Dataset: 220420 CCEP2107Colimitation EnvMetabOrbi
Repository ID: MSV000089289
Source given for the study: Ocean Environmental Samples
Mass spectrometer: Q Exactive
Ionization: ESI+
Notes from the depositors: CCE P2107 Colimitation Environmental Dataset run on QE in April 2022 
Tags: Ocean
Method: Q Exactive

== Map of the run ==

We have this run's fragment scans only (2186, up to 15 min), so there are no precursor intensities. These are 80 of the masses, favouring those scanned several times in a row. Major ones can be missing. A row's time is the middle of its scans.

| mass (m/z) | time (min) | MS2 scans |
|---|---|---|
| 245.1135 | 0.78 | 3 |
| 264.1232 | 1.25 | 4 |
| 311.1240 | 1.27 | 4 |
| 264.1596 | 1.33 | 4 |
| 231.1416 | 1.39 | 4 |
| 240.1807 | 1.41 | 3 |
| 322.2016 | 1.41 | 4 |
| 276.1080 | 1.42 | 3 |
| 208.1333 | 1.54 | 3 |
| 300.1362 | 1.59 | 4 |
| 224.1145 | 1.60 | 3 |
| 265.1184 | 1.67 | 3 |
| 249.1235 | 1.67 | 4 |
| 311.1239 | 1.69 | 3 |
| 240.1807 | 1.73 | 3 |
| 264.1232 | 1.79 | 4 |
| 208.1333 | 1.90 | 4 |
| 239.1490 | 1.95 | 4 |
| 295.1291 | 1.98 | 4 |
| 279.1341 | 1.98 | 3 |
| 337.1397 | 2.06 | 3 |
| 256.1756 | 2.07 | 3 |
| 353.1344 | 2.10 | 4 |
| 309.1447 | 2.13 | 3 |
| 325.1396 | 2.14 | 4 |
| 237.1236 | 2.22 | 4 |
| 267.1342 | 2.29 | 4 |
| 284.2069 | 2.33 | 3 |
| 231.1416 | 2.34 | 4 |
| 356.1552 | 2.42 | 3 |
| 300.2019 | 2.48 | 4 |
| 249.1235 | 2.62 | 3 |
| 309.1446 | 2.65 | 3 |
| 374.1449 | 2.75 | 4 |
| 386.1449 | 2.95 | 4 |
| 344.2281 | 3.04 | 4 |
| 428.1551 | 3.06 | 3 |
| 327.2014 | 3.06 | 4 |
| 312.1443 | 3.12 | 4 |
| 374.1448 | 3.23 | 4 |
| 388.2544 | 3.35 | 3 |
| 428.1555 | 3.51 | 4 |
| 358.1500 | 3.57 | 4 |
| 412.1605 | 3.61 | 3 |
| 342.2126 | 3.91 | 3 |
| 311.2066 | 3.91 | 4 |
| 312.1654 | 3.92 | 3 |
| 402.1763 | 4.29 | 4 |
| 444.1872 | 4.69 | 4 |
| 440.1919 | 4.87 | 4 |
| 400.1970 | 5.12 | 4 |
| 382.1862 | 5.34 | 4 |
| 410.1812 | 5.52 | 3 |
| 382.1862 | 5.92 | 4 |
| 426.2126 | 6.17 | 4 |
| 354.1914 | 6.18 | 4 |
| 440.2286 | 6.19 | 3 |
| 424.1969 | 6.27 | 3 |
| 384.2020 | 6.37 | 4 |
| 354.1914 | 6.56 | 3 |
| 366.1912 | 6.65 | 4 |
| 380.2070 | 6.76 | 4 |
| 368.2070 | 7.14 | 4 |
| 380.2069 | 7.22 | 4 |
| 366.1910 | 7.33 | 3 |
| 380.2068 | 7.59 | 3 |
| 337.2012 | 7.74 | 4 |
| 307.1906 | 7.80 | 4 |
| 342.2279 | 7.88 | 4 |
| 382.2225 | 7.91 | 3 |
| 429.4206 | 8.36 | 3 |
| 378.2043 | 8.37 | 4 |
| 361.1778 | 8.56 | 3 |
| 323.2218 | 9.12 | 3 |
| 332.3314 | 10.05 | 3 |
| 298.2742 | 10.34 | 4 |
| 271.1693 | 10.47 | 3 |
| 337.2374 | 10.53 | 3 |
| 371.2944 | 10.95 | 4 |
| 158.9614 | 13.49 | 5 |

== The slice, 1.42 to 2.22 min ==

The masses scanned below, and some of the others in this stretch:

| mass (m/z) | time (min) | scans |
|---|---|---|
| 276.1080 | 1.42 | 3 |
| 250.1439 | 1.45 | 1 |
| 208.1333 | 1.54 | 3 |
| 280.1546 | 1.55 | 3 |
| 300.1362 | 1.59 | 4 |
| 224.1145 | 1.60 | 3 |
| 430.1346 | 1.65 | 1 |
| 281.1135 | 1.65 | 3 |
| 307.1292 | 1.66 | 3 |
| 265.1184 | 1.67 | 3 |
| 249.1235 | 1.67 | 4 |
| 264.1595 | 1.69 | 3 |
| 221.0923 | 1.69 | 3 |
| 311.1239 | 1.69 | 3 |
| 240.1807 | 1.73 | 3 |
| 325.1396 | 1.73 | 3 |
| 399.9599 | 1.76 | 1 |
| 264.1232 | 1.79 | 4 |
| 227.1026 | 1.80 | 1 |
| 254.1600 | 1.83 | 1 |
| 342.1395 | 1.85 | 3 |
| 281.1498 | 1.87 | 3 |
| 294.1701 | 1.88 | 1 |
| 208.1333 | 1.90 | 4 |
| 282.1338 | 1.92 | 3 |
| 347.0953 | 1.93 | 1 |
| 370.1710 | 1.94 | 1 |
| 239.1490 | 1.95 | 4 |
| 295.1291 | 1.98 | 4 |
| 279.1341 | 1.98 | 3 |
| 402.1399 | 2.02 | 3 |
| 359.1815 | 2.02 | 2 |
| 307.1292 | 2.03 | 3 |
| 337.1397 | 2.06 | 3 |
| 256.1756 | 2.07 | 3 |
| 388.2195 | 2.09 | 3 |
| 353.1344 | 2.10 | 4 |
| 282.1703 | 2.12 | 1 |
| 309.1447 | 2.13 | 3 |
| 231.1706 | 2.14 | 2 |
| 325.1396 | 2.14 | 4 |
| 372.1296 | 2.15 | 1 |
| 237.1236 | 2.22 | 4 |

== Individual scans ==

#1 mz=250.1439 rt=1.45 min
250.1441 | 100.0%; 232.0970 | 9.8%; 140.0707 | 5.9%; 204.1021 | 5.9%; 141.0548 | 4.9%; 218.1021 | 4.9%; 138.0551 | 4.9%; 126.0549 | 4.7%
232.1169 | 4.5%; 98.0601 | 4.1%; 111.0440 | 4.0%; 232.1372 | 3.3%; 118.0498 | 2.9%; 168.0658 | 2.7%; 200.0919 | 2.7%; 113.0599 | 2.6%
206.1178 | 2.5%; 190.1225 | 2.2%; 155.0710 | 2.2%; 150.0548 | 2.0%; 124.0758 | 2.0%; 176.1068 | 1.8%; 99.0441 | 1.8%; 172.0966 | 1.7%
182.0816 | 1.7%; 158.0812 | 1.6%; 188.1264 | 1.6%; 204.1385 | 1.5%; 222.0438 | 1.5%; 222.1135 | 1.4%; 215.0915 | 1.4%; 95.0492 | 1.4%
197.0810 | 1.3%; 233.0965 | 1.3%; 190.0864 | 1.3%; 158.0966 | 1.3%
Composition C14H20NO3+; not identified further. (p = 0.91).
Assigned peaks:
  m/z 95.0492 C6H7O+
  m/z 98.0601 C5H8NO+
  m/z 99.0441 C5H7O2+
  m/z 111.0440 C6H7O2+
  m/z 113.0599 C6H9O2+
  m/z 118.0498 C4H8NO3+
  m/z 124.0758 C7H10NO+
  m/z 126.0549 C6H8NO2+
  m/z 138.0551 C7H8NO2+
  m/z 140.0707 C7H10NO2+
  m/z 141.0548 C7H9O3+
  m/z 150.0548 C8H8NO2+
  m/z 155.0710 C8H11O3+ loss of C6H9N
  m/z 158.0812 C7H12NO3+ loss of C7H8
  m/z 158.0966 C11H12N+ loss of C3H8O3
  m/z 168.0658 C8H10NO3+ loss of C6H10
  m/z 172.0966 C8H14NO3+ loss of C6H6
  m/z 176.1068 C11H14NO+ loss of C3H6O2
  m/z 182.0816 C9H12NO3+ loss of C5H8
  m/z 190.0864 C11H12NO2+ loss of C3H8O
  m/z 190.1225 C12H16NO+ loss of C2H4O2
  m/z 204.1021 C12H14NO2+ loss of C2H6O
  m/z 204.1385 C13H18NO+ loss of CH2O2
  m/z 206.1178 C12H16NO2+ loss of C2H4O
  m/z 222.1135 C12H16NO3+ loss of C2H4
  m/z 250.1441 precursor

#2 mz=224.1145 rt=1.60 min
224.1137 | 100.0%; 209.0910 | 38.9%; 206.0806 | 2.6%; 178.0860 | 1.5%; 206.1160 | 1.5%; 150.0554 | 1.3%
Ion C9H14N5O2+, likely [M+H]+ of C9H13N5O2; structure open. This scan alone may not settle the call. (p = 0.75).
Possible structures for C9H13N5O2 [M+H]+ (probability):
  8-(dimethylamino)-3,7-dimethylpurine-2,6-dione, CN(C)c1nc2c(c(=O)[nH]c(=O)n2C)n1C 0.10
  none of these 0.90
Assigned peaks:
  m/z 209.0910 C8H11N5O2+•
  m/z 224.1137 precursor

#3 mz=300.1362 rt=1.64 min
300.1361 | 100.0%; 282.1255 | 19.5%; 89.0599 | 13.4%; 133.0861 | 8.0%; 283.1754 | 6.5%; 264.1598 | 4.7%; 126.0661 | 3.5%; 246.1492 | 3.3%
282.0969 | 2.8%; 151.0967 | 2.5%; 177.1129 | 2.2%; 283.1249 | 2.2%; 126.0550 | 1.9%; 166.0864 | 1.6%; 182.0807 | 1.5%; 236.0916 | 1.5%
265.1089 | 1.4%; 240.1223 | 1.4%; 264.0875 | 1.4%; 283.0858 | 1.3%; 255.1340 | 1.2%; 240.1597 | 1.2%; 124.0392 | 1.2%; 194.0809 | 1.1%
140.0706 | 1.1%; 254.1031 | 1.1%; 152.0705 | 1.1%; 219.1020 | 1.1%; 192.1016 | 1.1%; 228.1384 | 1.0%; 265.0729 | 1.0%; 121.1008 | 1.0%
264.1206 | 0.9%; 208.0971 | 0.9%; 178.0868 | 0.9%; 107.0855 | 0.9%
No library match. Formula candidates: C14H23NO4P+ 0.79; C15H23ClNO3+ 0.19. The first would be C14H22NO4P as [M+H]+. Assuming C14H23NO4P+: peaks explained: 282.1255 C14H21NO3P+, 121.1008 C9H13+, 107.0855 C8H11+. Mass differences fit H2O to 282.1255.

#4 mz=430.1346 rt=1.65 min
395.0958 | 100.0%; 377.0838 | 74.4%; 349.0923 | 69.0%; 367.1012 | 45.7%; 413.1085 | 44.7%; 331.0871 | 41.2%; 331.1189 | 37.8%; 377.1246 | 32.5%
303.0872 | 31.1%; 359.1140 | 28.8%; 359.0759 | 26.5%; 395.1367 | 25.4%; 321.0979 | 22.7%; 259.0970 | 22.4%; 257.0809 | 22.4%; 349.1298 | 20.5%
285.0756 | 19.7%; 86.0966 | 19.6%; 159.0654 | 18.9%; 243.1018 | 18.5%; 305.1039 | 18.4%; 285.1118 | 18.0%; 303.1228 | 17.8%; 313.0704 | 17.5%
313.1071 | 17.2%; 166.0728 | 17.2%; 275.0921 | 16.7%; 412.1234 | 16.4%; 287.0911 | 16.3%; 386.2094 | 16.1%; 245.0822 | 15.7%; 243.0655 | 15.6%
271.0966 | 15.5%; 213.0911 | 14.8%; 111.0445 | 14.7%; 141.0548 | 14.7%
Ion C18H24NO11+, likely [M+NH4]+ of C18H20O11; structure open. (p = 0.92).
Assigned peaks:
  m/z 111.0445 C6H7O2+
  m/z 141.0548 C7H9O3+
  m/z 159.0654 C7H11O4+
  m/z 213.0911 C14H13O2+
  m/z 243.1018 C15H15O3+
  m/z 257.0809 C15H13O4+
  m/z 259.0970 C15H15O4+
  m/z 271.0966 C16H15O4+
  m/z 275.0921 C15H15O5+
  m/z 285.0756 C16H13O5+
  m/z 285.1118 C17H17O4+
  m/z 287.0911 C16H15O5+
  m/z 303.0872 C16H15O6+
  m/z 303.1228 C17H19O5+
  m/z 313.0704 C17H13O6+
  m/z 321.0979 C16H17O7+
  m/z 349.0923 C17H17O8+
  m/z 359.0759 C18H15O8+
  m/z 412.1234 C18H22NO10+ loss of H2O
  m/z 413.1085 C18H21O11+ loss of NH3

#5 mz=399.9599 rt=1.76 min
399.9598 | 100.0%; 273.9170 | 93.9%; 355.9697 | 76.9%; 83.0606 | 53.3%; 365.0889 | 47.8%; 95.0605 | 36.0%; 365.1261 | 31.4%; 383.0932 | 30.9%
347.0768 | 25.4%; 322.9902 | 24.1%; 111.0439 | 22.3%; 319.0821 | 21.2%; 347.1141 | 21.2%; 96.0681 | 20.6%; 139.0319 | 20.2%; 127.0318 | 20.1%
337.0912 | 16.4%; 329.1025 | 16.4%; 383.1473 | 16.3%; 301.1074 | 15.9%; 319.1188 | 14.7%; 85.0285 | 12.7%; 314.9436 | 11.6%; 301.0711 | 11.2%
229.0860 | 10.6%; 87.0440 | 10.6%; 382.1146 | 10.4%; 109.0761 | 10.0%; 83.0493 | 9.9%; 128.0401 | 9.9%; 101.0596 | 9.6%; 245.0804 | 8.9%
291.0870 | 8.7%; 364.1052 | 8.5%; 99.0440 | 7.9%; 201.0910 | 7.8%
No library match. Formula: undetermined. Mass differences fit CO2 to 355.9697. Small ions: 111.0439 C6H7O2+, 109.0761 C6H9N2+, 101.0596 C5H9O2+, 99.0440 C5H7O2+, 95.0605 C5H7N2+, 87.0440 C4H7O2+, 85.0285 C4H5O2+, 83.0606 C4H7N2+, 83.0493 C5H7O+.

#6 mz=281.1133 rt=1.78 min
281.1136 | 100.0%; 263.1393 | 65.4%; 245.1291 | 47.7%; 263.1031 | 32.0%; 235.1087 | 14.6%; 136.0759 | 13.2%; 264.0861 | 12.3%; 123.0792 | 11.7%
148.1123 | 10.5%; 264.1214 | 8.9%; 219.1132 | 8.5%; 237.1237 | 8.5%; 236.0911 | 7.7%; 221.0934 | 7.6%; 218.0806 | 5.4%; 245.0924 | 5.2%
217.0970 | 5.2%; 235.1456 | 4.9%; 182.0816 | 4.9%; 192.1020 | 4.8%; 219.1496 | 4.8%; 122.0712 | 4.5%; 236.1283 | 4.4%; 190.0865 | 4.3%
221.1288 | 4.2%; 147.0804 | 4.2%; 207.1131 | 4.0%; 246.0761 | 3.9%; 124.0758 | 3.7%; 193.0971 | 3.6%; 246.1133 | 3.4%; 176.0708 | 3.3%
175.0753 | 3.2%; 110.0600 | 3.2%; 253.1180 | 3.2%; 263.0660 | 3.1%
Tentative composition C13H17N2O5+. This ion alone may not settle the call.

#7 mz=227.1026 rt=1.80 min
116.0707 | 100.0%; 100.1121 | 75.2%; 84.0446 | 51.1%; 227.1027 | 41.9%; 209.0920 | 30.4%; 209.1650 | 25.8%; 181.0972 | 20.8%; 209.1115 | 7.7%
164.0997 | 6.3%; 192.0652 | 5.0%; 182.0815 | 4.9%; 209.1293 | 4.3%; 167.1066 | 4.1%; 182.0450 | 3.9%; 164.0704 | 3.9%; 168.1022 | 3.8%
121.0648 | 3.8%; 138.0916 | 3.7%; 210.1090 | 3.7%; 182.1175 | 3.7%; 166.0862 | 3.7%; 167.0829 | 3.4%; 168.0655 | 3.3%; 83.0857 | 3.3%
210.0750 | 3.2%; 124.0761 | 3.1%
Ion C10H15N2O4+, likely [M+H]+ of C10H14N2O4; structure open. (p = 0.77). Likely class: Carboxylic acids and derivatives. This scan alone may not settle the call.
Assigned peaks:
  m/z 84.0446 C4H6NO+
  m/z 116.0707 C5H10NO2+
  m/z 181.0972 C9H13N2O2+ loss of CH2O2
  m/z 182.0815 C9H12NO3+ loss of CH3NO
  m/z 192.0652 C10H10NO3+ loss of H2O + NH3
  m/z 209.0920 C10H13N2O3+ loss of H2O
  m/z 227.1027 precursor

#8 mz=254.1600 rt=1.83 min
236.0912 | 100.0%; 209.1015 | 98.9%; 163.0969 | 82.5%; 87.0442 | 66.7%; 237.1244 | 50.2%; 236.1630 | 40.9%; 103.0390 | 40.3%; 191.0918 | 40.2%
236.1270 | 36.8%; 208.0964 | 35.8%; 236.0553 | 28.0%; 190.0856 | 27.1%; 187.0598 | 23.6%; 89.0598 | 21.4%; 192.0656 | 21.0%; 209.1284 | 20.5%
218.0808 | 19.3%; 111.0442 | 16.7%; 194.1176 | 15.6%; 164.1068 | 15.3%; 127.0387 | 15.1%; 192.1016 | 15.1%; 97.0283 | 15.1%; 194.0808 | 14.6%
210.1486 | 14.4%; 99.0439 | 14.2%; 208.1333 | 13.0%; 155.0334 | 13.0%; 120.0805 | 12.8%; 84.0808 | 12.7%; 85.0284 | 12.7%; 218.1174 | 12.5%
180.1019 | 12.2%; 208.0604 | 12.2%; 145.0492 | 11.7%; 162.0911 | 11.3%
Ion C10H24NO6+, likely [M+NH4]+ of C10H20O6; structure open.

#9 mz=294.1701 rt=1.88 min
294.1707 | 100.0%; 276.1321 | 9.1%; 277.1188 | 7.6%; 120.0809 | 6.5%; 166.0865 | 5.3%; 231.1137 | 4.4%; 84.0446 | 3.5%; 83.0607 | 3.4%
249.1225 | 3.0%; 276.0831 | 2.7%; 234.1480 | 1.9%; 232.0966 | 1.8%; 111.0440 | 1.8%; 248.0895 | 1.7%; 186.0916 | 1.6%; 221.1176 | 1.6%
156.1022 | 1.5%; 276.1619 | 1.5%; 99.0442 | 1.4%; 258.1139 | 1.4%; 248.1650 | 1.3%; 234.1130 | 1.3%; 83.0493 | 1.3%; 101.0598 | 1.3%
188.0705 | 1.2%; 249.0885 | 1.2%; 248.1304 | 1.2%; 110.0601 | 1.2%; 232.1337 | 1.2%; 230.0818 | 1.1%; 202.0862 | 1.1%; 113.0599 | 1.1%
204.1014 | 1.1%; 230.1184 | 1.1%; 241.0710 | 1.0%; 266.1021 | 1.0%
Tentative composition C16H24NO4+.

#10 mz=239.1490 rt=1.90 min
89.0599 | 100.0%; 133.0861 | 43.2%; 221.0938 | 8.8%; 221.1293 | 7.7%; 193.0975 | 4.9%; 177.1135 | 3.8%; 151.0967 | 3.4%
[M+H]+ of C10H22O6, probably pentaethylene glycol, OCCOCCOCCOCCOCCO. (p = 0.78). Likely class: Organooxygen compounds.
Possible structures for C10H22O6 [M+H]+ (probability):
  pentaethylene glycol, OCCOCCOCCOCCOCCO 0.78
  none of these 0.22
Assigned peaks:
  m/z 89.0599 C4H9O2+
  m/z 133.0861 C6H13O3+

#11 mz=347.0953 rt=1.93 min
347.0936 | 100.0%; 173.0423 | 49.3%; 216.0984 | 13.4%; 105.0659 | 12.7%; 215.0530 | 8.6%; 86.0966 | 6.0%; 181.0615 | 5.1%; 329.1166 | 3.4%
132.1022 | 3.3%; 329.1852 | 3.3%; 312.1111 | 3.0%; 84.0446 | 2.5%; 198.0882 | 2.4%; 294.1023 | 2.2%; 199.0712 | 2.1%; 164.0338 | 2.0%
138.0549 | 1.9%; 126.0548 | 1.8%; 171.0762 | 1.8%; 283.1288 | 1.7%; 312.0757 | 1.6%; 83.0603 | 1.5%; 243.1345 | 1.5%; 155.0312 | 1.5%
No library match. Formula: undetermined. Mass differences fit C5H8O4 to 215.0530. Small ions: 132.1022 C6H14NO2+, 105.0659 C3H9N2O2+, 86.0966 C5H12N+, 84.0446 C4H6NO+.

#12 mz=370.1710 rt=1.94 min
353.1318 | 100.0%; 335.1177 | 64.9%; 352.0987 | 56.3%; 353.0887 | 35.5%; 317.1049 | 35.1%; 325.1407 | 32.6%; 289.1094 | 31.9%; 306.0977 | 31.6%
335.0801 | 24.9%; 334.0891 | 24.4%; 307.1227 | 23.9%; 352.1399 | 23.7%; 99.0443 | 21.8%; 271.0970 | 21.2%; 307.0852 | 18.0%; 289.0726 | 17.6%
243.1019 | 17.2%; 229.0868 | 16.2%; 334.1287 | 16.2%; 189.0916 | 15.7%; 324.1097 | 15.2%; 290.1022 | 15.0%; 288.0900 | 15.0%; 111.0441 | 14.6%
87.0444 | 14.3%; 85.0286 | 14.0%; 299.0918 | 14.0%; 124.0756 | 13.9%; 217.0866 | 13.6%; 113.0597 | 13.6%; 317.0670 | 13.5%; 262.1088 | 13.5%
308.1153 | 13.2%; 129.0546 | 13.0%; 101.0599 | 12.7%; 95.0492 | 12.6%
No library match. Formula: undetermined. Small ions: 129.0546 C6H9O3+, 124.0756 C7H10NO+, 113.0597 C6H9O2+, 111.0441 C6H7O2+, 101.0599 C5H9O2+, 99.0443 C5H7O2+, 95.0492 C6H7O+, 87.0444 C4H7O2+, 85.0286 C4H5O2+.

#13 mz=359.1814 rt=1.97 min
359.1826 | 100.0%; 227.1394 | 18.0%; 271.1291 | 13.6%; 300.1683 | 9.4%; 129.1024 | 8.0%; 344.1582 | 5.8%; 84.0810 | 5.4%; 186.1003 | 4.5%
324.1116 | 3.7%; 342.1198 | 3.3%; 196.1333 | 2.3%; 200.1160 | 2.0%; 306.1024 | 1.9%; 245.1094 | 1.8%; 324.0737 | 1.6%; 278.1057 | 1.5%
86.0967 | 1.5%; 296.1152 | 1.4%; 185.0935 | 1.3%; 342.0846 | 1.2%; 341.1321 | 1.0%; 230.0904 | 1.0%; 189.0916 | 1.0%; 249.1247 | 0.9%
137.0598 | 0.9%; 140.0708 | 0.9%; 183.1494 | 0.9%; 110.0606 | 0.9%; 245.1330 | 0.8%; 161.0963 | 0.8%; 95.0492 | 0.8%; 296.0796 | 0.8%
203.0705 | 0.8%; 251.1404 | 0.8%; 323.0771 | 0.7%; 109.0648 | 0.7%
Tentative composition C16H27N2O7+. This ion alone may not settle the call. (p = 0.55).
Assigned peaks:
  m/z 84.0810 C5H10N+
  m/z 86.0967 C5H12N+
  m/z 95.0492 C6H7O+
  m/z 109.0648 C7H9O+
  m/z 110.0606 C6H8NO+
  m/z 129.1024 C6H13N2O+
  m/z 137.0598 C8H9O2+
  m/z 140.0708 C7H10NO2+
  m/z 161.0963 C11H13O+
  m/z 183.1494 C10H19N2O+
  m/z 189.0916 C12H13O2+
  m/z 196.1333 C11H18NO2+
  m/z 227.1394 C11H19N2O3+
  m/z 271.1291 C12H19N2O5+ loss of C4H8O2
  m/z 300.1683 C14H24N2O5+•
  m/z 344.1582 C15H24N2O7+•
  m/z 359.1826 precursor

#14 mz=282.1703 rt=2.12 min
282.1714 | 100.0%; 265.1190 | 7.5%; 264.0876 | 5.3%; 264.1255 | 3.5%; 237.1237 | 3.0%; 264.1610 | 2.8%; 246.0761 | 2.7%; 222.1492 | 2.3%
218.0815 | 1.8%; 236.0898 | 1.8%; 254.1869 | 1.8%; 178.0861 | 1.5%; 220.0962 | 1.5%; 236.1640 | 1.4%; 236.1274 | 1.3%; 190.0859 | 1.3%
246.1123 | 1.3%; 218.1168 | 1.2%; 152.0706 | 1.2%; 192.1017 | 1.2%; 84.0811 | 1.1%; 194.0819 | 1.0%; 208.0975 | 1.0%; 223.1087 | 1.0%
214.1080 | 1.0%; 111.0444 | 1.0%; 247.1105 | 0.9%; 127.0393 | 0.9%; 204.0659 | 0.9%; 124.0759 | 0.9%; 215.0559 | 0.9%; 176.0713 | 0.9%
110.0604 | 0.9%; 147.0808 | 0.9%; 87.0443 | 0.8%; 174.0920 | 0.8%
Tentative composition C15H24NO4+.

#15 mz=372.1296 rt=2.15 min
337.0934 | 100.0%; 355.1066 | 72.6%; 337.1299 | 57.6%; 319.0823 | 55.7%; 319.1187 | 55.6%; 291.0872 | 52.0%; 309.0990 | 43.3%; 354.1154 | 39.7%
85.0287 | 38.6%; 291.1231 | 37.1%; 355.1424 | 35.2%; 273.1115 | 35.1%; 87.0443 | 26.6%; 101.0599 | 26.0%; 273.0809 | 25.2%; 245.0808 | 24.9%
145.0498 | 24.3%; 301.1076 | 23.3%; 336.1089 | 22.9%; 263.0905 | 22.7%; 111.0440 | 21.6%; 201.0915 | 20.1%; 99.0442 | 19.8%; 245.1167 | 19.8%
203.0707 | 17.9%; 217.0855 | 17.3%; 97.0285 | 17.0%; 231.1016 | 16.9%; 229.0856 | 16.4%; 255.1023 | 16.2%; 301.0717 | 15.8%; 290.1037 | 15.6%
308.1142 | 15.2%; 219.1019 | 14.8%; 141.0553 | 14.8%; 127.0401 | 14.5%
Composition C16H22NO9+; not identified further. (p = 1.00).
Assigned peaks:
  m/z 85.0287 C4H5O2+
  m/z 87.0443 C4H7O2+
  m/z 97.0285 C5H5O2+
  m/z 99.0442 C5H7O2+
  m/z 101.0599 C5H9O2+
  m/z 111.0440 C6H7O2+
  m/z 127.0401 C6H7O3+
  m/z 141.0553 C7H9O3+
  m/z 145.0498 C6H9O4+
  m/z 201.0915 C13H13O2+
  m/z 203.0707 C12H11O3+
  m/z 217.0855 C13H13O3+
  m/z 219.1019 C13H15O3+
  m/z 229.0856 C14H13O3+
  m/z 231.1016 C14H15O3+
  m/z 245.0808 C14H13O4+
  m/z 245.1167 C15H17O3+
  m/z 291.0872 C15H15O6+
  m/z 301.0717 C16H13O6+
  m/z 308.1142 C15H18NO6+ loss of CH2O2 + H2O
  m/z 319.0823 C16H15O7+ loss of 2 H2O + NH3
  m/z 336.1089 C16H18NO7+ loss of 2 H2O

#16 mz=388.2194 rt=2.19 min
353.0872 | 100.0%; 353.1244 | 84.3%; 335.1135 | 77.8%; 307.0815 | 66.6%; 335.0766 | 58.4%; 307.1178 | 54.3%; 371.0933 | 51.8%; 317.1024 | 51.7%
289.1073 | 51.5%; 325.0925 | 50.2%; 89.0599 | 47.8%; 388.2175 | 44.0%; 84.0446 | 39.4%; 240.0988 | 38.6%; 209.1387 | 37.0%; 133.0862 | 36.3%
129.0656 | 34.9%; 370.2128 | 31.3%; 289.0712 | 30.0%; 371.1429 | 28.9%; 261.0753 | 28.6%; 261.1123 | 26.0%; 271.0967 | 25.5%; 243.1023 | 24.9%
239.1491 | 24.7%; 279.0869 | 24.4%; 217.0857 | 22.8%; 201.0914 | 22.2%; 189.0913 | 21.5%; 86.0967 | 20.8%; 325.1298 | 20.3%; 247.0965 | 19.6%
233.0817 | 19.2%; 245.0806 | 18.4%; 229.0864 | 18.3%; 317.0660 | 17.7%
Composition C16H30N5O6+; not identified further. This scan alone may not settle the call. Some main peaks are unassigned, so the spectrum may be mixed.

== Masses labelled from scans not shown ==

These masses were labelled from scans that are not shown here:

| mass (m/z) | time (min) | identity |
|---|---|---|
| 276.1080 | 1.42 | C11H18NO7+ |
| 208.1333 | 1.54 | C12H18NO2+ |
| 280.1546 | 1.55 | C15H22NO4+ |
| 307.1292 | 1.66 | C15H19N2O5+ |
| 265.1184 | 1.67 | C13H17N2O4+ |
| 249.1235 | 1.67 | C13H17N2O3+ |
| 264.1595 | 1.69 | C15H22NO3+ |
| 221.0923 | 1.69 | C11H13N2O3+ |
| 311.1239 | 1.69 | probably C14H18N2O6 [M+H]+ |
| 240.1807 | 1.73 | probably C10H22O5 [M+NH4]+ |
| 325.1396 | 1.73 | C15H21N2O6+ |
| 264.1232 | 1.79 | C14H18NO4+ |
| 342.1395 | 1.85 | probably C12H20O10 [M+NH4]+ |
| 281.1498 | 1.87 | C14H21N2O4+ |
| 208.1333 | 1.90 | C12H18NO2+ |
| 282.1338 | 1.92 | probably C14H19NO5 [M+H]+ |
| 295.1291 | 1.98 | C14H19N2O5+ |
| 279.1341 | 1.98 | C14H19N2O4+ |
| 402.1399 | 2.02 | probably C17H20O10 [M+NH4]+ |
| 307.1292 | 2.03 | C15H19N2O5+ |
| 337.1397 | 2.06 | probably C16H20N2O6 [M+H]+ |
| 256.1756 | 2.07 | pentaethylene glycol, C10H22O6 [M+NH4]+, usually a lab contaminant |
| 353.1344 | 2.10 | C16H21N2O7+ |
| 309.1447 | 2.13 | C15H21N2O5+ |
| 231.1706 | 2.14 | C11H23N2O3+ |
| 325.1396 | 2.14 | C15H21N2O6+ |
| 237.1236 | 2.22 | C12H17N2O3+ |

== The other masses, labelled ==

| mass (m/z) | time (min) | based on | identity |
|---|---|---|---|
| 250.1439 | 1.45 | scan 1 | C14H20NO3+ |
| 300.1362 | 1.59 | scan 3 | not assigned |
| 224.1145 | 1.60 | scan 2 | probably C9H13N5O2 [M+H]+ |
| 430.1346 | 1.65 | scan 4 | probably C18H20O11 [M+NH4]+ |
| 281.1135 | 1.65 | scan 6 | tentatively C13H17N2O5+ |
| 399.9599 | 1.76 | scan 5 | not assigned |
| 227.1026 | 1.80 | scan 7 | probably C10H14N2O4 [M+H]+ |
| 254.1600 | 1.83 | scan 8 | probably C10H20O6 [M+NH4]+ |
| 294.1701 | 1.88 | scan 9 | tentatively C16H24NO4+ |
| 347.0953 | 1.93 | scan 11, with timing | probably [M+Na]+ of the molecule that gives 342.1395 (C12H20O10) |
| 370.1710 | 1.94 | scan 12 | not assigned |
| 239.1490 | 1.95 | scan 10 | likely pentaethylene glycol, C10H22O6 [M+H]+, usually a lab contaminant |
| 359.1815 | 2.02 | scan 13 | tentatively C16H27N2O7+ |
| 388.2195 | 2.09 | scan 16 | probably C16H30N5O6+ (the spectrum may be mixed) |
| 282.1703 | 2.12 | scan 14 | tentatively C15H24NO4+ |
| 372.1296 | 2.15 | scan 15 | C16H22NO9+ |

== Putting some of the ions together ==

- At 1.85 min, 2 masses probably come from one molecule, C12H20O10: 342.1395 [M+NH4]+ and 347.0953 [M+Na]+.